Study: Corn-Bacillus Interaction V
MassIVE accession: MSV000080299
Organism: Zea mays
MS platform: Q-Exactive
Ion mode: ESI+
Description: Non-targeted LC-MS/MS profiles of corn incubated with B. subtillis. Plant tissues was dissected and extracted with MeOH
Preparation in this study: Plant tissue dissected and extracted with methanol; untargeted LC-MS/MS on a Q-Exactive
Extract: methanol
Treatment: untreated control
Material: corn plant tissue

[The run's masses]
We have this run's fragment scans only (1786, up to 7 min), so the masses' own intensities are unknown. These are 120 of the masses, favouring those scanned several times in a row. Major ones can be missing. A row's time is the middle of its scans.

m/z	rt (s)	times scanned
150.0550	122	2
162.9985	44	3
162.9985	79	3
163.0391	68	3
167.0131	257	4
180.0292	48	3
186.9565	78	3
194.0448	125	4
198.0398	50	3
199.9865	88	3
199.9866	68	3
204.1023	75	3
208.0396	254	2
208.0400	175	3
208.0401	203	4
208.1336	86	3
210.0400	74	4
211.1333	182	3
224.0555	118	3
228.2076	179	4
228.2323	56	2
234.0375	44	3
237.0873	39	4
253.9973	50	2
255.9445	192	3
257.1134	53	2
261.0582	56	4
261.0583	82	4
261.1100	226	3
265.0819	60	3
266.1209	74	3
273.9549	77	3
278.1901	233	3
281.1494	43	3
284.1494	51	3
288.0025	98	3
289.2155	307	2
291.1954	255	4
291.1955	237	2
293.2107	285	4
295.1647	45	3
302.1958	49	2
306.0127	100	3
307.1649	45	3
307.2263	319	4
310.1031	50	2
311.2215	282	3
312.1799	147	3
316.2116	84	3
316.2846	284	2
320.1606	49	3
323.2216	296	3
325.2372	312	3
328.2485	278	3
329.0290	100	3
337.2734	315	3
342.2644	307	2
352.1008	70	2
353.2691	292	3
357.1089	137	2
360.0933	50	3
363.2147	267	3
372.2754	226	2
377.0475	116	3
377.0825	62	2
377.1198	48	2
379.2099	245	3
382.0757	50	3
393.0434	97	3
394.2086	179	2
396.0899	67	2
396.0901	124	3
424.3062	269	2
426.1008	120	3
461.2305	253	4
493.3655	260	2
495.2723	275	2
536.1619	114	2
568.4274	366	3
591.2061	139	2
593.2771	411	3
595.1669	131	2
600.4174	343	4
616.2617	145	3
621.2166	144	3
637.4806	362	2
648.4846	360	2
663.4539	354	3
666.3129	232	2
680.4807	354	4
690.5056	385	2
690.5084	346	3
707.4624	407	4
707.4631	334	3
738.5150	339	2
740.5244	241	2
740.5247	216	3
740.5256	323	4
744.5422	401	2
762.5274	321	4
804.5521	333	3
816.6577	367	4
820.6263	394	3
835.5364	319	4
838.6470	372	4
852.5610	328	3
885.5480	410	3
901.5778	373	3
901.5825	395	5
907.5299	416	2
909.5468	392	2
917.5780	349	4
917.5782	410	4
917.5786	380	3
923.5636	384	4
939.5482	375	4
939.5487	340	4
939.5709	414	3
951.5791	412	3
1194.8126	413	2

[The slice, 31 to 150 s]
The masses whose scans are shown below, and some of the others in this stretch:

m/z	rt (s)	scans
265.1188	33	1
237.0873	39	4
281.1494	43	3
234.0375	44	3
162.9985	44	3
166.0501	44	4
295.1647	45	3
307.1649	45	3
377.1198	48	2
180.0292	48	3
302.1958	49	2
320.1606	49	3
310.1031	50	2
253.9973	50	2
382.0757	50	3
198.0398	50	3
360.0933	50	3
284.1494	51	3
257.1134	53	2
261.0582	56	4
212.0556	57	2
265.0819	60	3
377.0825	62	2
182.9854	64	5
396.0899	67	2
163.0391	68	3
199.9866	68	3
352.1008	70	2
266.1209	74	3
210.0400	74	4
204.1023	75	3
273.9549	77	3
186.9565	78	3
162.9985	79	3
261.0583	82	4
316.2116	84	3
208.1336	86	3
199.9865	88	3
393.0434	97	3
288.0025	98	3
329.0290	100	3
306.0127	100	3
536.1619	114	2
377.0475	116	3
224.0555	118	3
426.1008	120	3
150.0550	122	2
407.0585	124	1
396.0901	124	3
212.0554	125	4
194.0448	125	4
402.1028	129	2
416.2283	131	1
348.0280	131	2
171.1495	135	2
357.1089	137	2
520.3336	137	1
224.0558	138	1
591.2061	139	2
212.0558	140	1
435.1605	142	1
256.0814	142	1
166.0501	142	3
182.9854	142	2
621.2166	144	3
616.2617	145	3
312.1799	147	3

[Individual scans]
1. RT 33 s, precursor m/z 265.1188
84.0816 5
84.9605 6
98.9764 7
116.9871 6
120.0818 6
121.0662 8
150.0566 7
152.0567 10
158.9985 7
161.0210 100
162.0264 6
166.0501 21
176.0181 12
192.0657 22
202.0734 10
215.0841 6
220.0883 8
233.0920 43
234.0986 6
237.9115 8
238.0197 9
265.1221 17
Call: C13H17N2O4+; most likely C13H16N2O4 as [M+H]+. No structure assigned.

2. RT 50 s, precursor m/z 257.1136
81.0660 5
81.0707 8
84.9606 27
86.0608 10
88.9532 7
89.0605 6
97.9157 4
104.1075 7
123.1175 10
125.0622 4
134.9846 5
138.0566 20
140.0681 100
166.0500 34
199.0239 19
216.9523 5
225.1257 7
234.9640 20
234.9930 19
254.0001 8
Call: Ion formula probably C11H17N2O5+. A better scan would help confirm this. Some main peaks are unassigned, so the spectrum may be mixed.

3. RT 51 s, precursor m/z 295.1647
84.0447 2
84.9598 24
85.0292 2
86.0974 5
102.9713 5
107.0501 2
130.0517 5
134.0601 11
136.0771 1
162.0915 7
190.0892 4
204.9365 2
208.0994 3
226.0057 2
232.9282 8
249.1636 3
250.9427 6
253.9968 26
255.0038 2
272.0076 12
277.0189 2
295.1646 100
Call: Ion formula probably C15H23N2O4+. A better scan would help confirm this.

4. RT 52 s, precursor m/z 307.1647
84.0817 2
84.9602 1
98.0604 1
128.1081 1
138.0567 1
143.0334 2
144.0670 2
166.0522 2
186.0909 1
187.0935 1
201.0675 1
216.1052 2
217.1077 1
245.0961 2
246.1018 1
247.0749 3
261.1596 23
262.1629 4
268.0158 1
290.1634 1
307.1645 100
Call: Ion formula probably C16H23N2O4+. A better scan would help confirm this. (p = 0.77).
Peak formulas, by exact mass: 307.1645: C16H23N2O4+ precursor; 261.1596: C15H21N2O2+ (loss of CH2O2); 143.0334: C6H7O4+; 128.1081: C7H14NO+; 98.0604: C5H8NO+; 84.0817: C5H10N+

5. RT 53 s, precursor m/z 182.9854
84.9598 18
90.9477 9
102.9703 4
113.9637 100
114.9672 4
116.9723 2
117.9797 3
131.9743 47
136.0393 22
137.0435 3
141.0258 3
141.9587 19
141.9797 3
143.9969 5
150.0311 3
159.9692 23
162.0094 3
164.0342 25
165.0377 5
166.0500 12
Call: Likely inorganic or metal-containing ion. (p = 0.80)

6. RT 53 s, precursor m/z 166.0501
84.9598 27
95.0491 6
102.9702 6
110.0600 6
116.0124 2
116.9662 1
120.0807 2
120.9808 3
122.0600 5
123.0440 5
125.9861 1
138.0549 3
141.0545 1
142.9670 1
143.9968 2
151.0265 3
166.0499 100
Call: Ion formula C8H8NO3+; adduct and structure open. May be an in-source fragment.

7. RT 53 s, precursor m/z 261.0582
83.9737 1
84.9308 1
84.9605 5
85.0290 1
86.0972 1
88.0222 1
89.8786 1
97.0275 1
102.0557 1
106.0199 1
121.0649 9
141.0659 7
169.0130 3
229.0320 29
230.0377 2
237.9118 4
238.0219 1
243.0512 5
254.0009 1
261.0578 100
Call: C8H14NaO8+; most likely C8H14O8 as [M+Na]+. No structure assigned. (p = 0.88).
Structure candidates for C8H14O8 [M+Na]+, most likely first: COC1(C(=O)O)OC(CO)C(O)C(O)C1O (35%); other (65%)
Peak formulas, by exact mass: 261.0578: C8H14NaO8+ precursor; 229.0320: C7H10NaO7+ (loss of CH4O); 169.0130: C7H5O5+

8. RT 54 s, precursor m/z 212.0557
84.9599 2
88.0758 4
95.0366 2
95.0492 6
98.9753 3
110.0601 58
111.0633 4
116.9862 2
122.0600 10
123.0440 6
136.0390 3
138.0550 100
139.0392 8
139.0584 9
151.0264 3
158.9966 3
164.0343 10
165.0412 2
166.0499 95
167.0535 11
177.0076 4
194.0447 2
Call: Likely DIMBOA, COc1ccc2c(c1)OC(O)C(=O)N2O (C9H9NO5, [M+H]+). (p = 0.78). Class: Benzoxazines.
Structure candidates for C9H9NO5 [M+H]+, most likely first: DIMBOA, COc1ccc2c(c1)OC(O)C(=O)N2O (78%); other (22%)
Peak formulas, by exact mass: 166.0499: C8H8NO3+ (loss of CH2O2); 164.0343: C8H6NO3+ (loss of CH4O2); 139.0392: C7H7O3+ (loss of C2H3NO2); 138.0550: C7H8NO2+ (loss of C2H2O3); 123.0440: C7H7O2+ (loss of C2H3NO3); 122.0600: C7H8NO+ (loss of C2H2O4); 110.0601: C6H8NO+; 95.0492: C6H7O+

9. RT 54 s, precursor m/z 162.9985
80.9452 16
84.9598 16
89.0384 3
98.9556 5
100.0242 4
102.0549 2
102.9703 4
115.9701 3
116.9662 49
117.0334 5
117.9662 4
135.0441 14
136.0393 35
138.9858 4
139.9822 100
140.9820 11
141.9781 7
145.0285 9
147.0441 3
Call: Likely inorganic or metal-containing ion. (p = 0.80)

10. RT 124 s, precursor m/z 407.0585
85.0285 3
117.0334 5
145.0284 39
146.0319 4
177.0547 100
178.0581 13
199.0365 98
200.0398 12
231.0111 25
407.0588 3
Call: C16H16NaO11+; most likely C16H16O11 as [M+Na]+. No structure assigned. (p = 0.99).
Structure candidates for C16H16O11 [M+Na]+, most likely first: 2-Feruloylhydroxycitric acid, COc1cc(C=CC(=O)OC(C(=O)O)C(O)(CC(=O)O)C(=O)O)ccc1O (45%); other (55%)
Peak formulas, by exact mass: 407.0588: C16H16NaO11+ precursor; 231.0111: C6H8NaO8+; 199.0365: C10H8NaO3+; 177.0547: C10H9O3+; 145.0284: C9H5O2+; 117.0334: C8H5O+

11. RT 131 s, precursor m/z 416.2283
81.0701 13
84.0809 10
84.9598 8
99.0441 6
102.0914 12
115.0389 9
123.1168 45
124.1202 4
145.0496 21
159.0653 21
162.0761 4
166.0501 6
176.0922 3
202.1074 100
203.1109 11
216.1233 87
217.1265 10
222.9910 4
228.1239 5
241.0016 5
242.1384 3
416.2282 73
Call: C20H34NO8+; most likely C20H33NO8 as [M+H]+. No structure assigned. (p = 0.95).
Peak formulas, by exact mass: 416.2282: C20H34NO8+ precursor; 228.1239: C11H18NO4+; 216.1233: C10H18NO4+; 202.1074: C9H16NO4+; 166.0501: C8H8NO3+; 159.0653: C7H11O4+; 145.0496: C6H9O4+; 123.1168: C9H15+; 115.0389: C5H7O3+; 102.0914: C5H12NO+; 99.0441: C5H7O2+; 84.0809: C5H10N+; 81.0701: C6H9+

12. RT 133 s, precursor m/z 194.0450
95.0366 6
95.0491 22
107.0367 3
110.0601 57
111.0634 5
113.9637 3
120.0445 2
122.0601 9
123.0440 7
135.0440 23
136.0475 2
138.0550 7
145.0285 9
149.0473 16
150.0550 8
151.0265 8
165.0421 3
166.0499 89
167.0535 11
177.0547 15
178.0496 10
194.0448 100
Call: Ion formula C9H8NO4+; adduct and structure open. (p = 1.00).
Peak formulas, by exact mass: 194.0448: C9H8NO4+ precursor; 166.0499: C8H8NO3+ (loss of CO); 150.0550: C8H8NO2+ (loss of CO2); 149.0473: C8H7NO2+•; 138.0550: C7H8NO2+ (loss of C2O2); 135.0440: C8H7O2+ (loss of CHNO2); 123.0440: C7H7O2+ (loss of C2HNO2); 122.0601: C7H8NO+ (loss of C2O3); 110.0601: C6H8NO+ (loss of C3O3); 95.0491: C6H7O+ (loss of C3HNO3)

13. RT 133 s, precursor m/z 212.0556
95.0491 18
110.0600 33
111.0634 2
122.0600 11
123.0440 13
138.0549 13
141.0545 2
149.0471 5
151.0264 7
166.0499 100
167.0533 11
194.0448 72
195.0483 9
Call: Likely DIMBOA, COc1ccc2c(c1)OC(O)C(=O)N2O (C9H9NO5, [M+H]+). (p = 0.79). Class: Benzoxazines.
Structure candidates for C9H9NO5 [M+H]+, most likely first: DIMBOA, COc1ccc2c(c1)OC(O)C(=O)N2O (79%); other (21%)
Peak formulas, by exact mass: 194.0448: C9H8NO4+ (loss of H2O); 166.0499: C8H8NO3+ (loss of CH2O2); 138.0549: C7H8NO2+ (loss of C2H2O3); 123.0440: C7H7O2+ (loss of C2H3NO3); 122.0600: C7H8NO+ (loss of C2H2O4); 110.0600: C6H8NO+; 95.0491: C6H7O+

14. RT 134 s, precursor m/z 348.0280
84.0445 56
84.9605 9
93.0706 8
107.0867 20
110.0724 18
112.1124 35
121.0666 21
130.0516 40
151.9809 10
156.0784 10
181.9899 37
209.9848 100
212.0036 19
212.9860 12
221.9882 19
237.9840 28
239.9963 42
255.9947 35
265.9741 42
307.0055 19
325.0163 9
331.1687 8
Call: Fragments with one fitting formula: 112.1124 C7H14N+, 93.0706 C7H9+, 84.0445 C4H6NO+. Possible markers: 84.0445 (glutamate or glutamine fragment). No formula scored well. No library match.

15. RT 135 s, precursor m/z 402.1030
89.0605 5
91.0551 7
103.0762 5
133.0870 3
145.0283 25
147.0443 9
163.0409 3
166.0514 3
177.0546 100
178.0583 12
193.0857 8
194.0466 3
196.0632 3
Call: C16H20NO11+; most likely C16H16O11 as [M+NH4]+. No structure assigned. (p = 0.82).
Peak formulas, by exact mass: 193.0857: C11H13O3+; 177.0546: C10H9O3+; 147.0443: C9H7O2+; 145.0283: C9H5O2+; 103.0762: C5H11O2+; 91.0551: C7H7+; 89.0605: C4H9O2+

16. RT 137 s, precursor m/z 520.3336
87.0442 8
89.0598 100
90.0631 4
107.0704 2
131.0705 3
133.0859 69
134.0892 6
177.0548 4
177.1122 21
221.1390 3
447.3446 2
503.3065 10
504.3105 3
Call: [M+NH4]+ of undecaethylene glycol (C22H46O12); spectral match. OCCOCCOCCOCCOCCOCCOCCOCCOCCOCCOCCO.
Peak formulas, by exact mass: 503.3065: C22H47O12+ (loss of NH3); 221.1390: C10H21O5+; 177.1122: C8H17O4+; 133.0859: C6H13O3+; 131.0705: C6H11O3+; 89.0598: C4H9O2+; 87.0442: C4H7O2+

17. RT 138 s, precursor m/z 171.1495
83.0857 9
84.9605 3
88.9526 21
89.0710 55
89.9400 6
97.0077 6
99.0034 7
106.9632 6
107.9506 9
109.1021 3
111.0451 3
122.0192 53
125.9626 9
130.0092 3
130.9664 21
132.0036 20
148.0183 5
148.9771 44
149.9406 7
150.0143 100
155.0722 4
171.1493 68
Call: Ion formula probably C9H19N2O+. Another ion of the same compound would help confirm this. Some main peaks are unassigned, so the spectrum may be mixed.

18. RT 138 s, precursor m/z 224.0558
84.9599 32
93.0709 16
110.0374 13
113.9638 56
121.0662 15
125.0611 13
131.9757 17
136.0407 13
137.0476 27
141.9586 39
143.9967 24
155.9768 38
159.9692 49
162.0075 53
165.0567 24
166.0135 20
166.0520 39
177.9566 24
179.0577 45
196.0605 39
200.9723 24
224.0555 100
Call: Ion formula probably C10H10NO5+. Some main peaks are unassigned, so the spectrum may be mixed.

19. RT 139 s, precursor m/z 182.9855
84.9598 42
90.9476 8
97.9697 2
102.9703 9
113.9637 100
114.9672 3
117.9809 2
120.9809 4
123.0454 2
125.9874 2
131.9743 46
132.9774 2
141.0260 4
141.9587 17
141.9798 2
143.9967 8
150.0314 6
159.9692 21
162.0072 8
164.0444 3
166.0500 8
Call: Likely inorganic or metal-containing ion. (p = 0.80)

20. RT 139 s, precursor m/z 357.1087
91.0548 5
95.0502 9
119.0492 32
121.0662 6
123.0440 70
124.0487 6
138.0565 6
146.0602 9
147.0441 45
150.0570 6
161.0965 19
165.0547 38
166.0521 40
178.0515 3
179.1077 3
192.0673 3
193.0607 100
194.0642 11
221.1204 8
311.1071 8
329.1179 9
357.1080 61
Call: C18H17N2O6+; most likely C18H16N2O6 as [M+H]+. No structure assigned. (p = 0.71). Class: Carboxylic acids and derivatives.
Peak formulas, by exact mass: 357.1080: C18H17N2O6+ precursor; 193.0607: C9H9N2O3+; 166.0521: C11H6N2+•; 165.0547: C9H9O3+; 161.0965: C11H13O+; 147.0441: C9H7O2+; 146.0602: C9H8NO+; 123.0440: C7H7O2+; 119.0492: C8H7O+; 95.0502: C6H7O+; 91.0548: C7H7+

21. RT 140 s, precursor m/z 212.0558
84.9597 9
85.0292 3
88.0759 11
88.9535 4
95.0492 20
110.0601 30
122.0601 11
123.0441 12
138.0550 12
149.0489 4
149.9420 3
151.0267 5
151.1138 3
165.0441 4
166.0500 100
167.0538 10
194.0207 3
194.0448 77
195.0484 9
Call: Likely DIMBOA, COc1ccc2c(c1)OC(O)C(=O)N2O (C9H9NO5, [M+H]+). (p = 0.78). Class: Benzoxazines.
Structure candidates for C9H9NO5 [M+H]+, most likely first: DIMBOA, COc1ccc2c(c1)OC(O)C(=O)N2O (78%); other (22%)
Peak formulas, by exact mass: 194.0448: C9H8NO4+ (loss of H2O); 166.0500: C8H8NO3+ (loss of CH2O2); 138.0550: C7H8NO2+ (loss of C2H2O3); 123.0441: C7H7O2+ (loss of C2H3NO3); 122.0601: C7H8NO+ (loss of C2H2O4); 110.0601: C6H8NO+; 95.0492: C6H7O+

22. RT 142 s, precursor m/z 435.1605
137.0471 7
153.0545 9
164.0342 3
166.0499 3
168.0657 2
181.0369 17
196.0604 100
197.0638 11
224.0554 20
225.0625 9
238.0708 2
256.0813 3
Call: C17H27N2O11+; most likely C17H23NO11 as [M+NH4]+. No structure assigned. (p = 0.95).
Structure candidates for C17H23NO11 [M+NH4]+, most likely first: HDM2BOA-glucoside, COc1ccc2c(c1OC)OC(OC1OC(CO)C(O)C(O)C1O)C(=O)N2OC (48%); other (52%)
Peak formulas, by exact mass: 224.0554: C10H10NO5+; 196.0604: C9H10NO4+; 181.0369: C8H7NO4+•; 153.0545: C8H9O3+

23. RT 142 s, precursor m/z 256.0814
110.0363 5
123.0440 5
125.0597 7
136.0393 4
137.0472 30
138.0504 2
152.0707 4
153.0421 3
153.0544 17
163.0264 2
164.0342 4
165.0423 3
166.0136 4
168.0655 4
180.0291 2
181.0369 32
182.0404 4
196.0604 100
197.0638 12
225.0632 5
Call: C11H14NO6+; most likely C11H13NO6 as [M+H]+. No structure assigned. (p = 0.98).
Peak formulas, by exact mass: 196.0604: C9H10NO4+ (loss of C2H4O2); 181.0369: C8H7NO4+•; 168.0655: C8H10NO3+ (loss of C3H4O3); 166.0136: C7H4NO4+ (loss of C4H10O2); 164.0342: C8H6NO3+ (loss of C3H8O3); 153.0544: C8H9O3+; 152.0707: C8H10NO2+; 137.0472: C7H7NO2+•; 125.0597: C7H9O2+; 123.0440: C7H7O2+

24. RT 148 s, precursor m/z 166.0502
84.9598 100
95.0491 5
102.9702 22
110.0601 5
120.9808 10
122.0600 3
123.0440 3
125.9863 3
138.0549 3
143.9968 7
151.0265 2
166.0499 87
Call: Ion formula probably C8H8NO3+. May be an in-source fragment. Some main peaks are unassigned, so the spectrum may be mixed.

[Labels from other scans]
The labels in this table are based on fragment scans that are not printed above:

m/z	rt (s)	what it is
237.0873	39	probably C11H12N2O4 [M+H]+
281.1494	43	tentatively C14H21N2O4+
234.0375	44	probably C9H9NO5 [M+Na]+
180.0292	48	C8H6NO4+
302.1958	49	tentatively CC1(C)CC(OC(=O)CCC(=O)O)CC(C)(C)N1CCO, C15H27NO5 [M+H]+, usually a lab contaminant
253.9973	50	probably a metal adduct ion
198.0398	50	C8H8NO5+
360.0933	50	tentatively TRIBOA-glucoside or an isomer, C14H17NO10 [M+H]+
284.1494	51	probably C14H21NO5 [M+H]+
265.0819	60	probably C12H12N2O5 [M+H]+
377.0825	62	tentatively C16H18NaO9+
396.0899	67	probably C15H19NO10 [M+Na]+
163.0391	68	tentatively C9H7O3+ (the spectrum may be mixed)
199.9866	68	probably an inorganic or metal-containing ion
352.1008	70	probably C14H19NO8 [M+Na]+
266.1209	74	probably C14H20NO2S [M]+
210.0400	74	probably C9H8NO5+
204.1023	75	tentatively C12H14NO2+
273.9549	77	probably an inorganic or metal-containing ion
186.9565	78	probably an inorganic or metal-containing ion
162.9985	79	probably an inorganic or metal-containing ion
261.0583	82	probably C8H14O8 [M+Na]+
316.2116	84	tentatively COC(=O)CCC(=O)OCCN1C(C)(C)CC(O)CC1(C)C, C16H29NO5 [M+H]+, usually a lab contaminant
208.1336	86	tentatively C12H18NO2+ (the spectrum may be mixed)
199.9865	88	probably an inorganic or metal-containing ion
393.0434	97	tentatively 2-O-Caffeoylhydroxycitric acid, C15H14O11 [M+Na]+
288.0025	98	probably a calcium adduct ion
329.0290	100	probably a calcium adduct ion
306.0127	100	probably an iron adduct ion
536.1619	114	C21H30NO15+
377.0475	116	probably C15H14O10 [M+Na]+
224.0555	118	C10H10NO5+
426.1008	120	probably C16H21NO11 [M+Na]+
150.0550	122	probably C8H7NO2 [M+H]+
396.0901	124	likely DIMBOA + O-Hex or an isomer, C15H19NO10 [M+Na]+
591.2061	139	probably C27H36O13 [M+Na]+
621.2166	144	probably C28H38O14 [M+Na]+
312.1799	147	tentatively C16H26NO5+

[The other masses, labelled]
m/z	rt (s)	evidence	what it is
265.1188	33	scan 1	probably C13H16N2O4 [M+H]+
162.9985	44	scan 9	probably an inorganic or metal-containing ion
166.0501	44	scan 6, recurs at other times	probably C8H8NO3+ (perhaps background, or a peak's tail)
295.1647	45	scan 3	tentatively C15H23N2O4+
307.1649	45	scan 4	tentatively C16H23N2O4+
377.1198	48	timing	probably [M+NH4]+ of the molecule that gives 360.0933 (tentatively TRIBOA-glucoside or an isomer)
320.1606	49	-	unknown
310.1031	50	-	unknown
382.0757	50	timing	probably [M+Na]+ of the molecule that gives 360.0933 (tentatively TRIBOA-glucoside or an isomer)
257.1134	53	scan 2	tentatively C11H17N2O5+ (the spectrum may be mixed)
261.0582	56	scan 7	probably C8H14O8 [M+Na]+
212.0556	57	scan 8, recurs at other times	likely DIMBOA, C9H9NO5 [M+H]+ (perhaps background, or a peak's tail)
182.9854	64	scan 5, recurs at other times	probably an inorganic or metal-containing ion (perhaps background, or a peak's tail)
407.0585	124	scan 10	probably C16H16O11 [M+Na]+
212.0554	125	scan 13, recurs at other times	likely DIMBOA, C9H9NO5 [M+H]+ (perhaps background, or a peak's tail)
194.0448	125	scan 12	C9H8NO4+
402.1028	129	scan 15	probably C16H16O11 [M+NH4]+
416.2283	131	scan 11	probably C20H33NO8 [M+H]+
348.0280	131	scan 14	unknown
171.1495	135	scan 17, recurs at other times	tentatively C9H19N2O+ (the spectrum may be mixed) (perhaps background, or a peak's tail)
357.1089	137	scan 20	probably C18H16N2O6 [M+H]+
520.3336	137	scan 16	putatively undecaethylene glycol, C22H46O12 [M+NH4]+, usually a lab contaminant
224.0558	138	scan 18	tentatively C10H10NO5+ (the spectrum may be mixed)
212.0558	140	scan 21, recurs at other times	likely DIMBOA, C9H9NO5 [M+H]+ (perhaps background, or a peak's tail)
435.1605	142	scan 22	probably C17H23NO11 [M+NH4]+
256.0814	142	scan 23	probably C11H13NO6 [M+H]+
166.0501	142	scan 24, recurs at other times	tentatively C8H8NO3+ (the spectrum may be mixed) (perhaps background, or a peak's tail)
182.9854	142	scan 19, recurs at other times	probably an inorganic or metal-containing ion (perhaps background, or a peak's tail)
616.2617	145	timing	probably [M+NH4]+ of the molecule that gives 621.2166 (C28H38O14)

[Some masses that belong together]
- At 50 s, 3 masses probably come from one molecule, tentatively TRIBOA-glucoside or an isomer (C14H17NO10): 360.0933 [M+H]+, 382.0757 [M+Na]+ and 377.1198 [M+NH4]+.
- At 144 s, 2 masses probably come from one molecule, C28H38O14: 621.2166 [M+Na]+ and 616.2617 [M+NH4]+.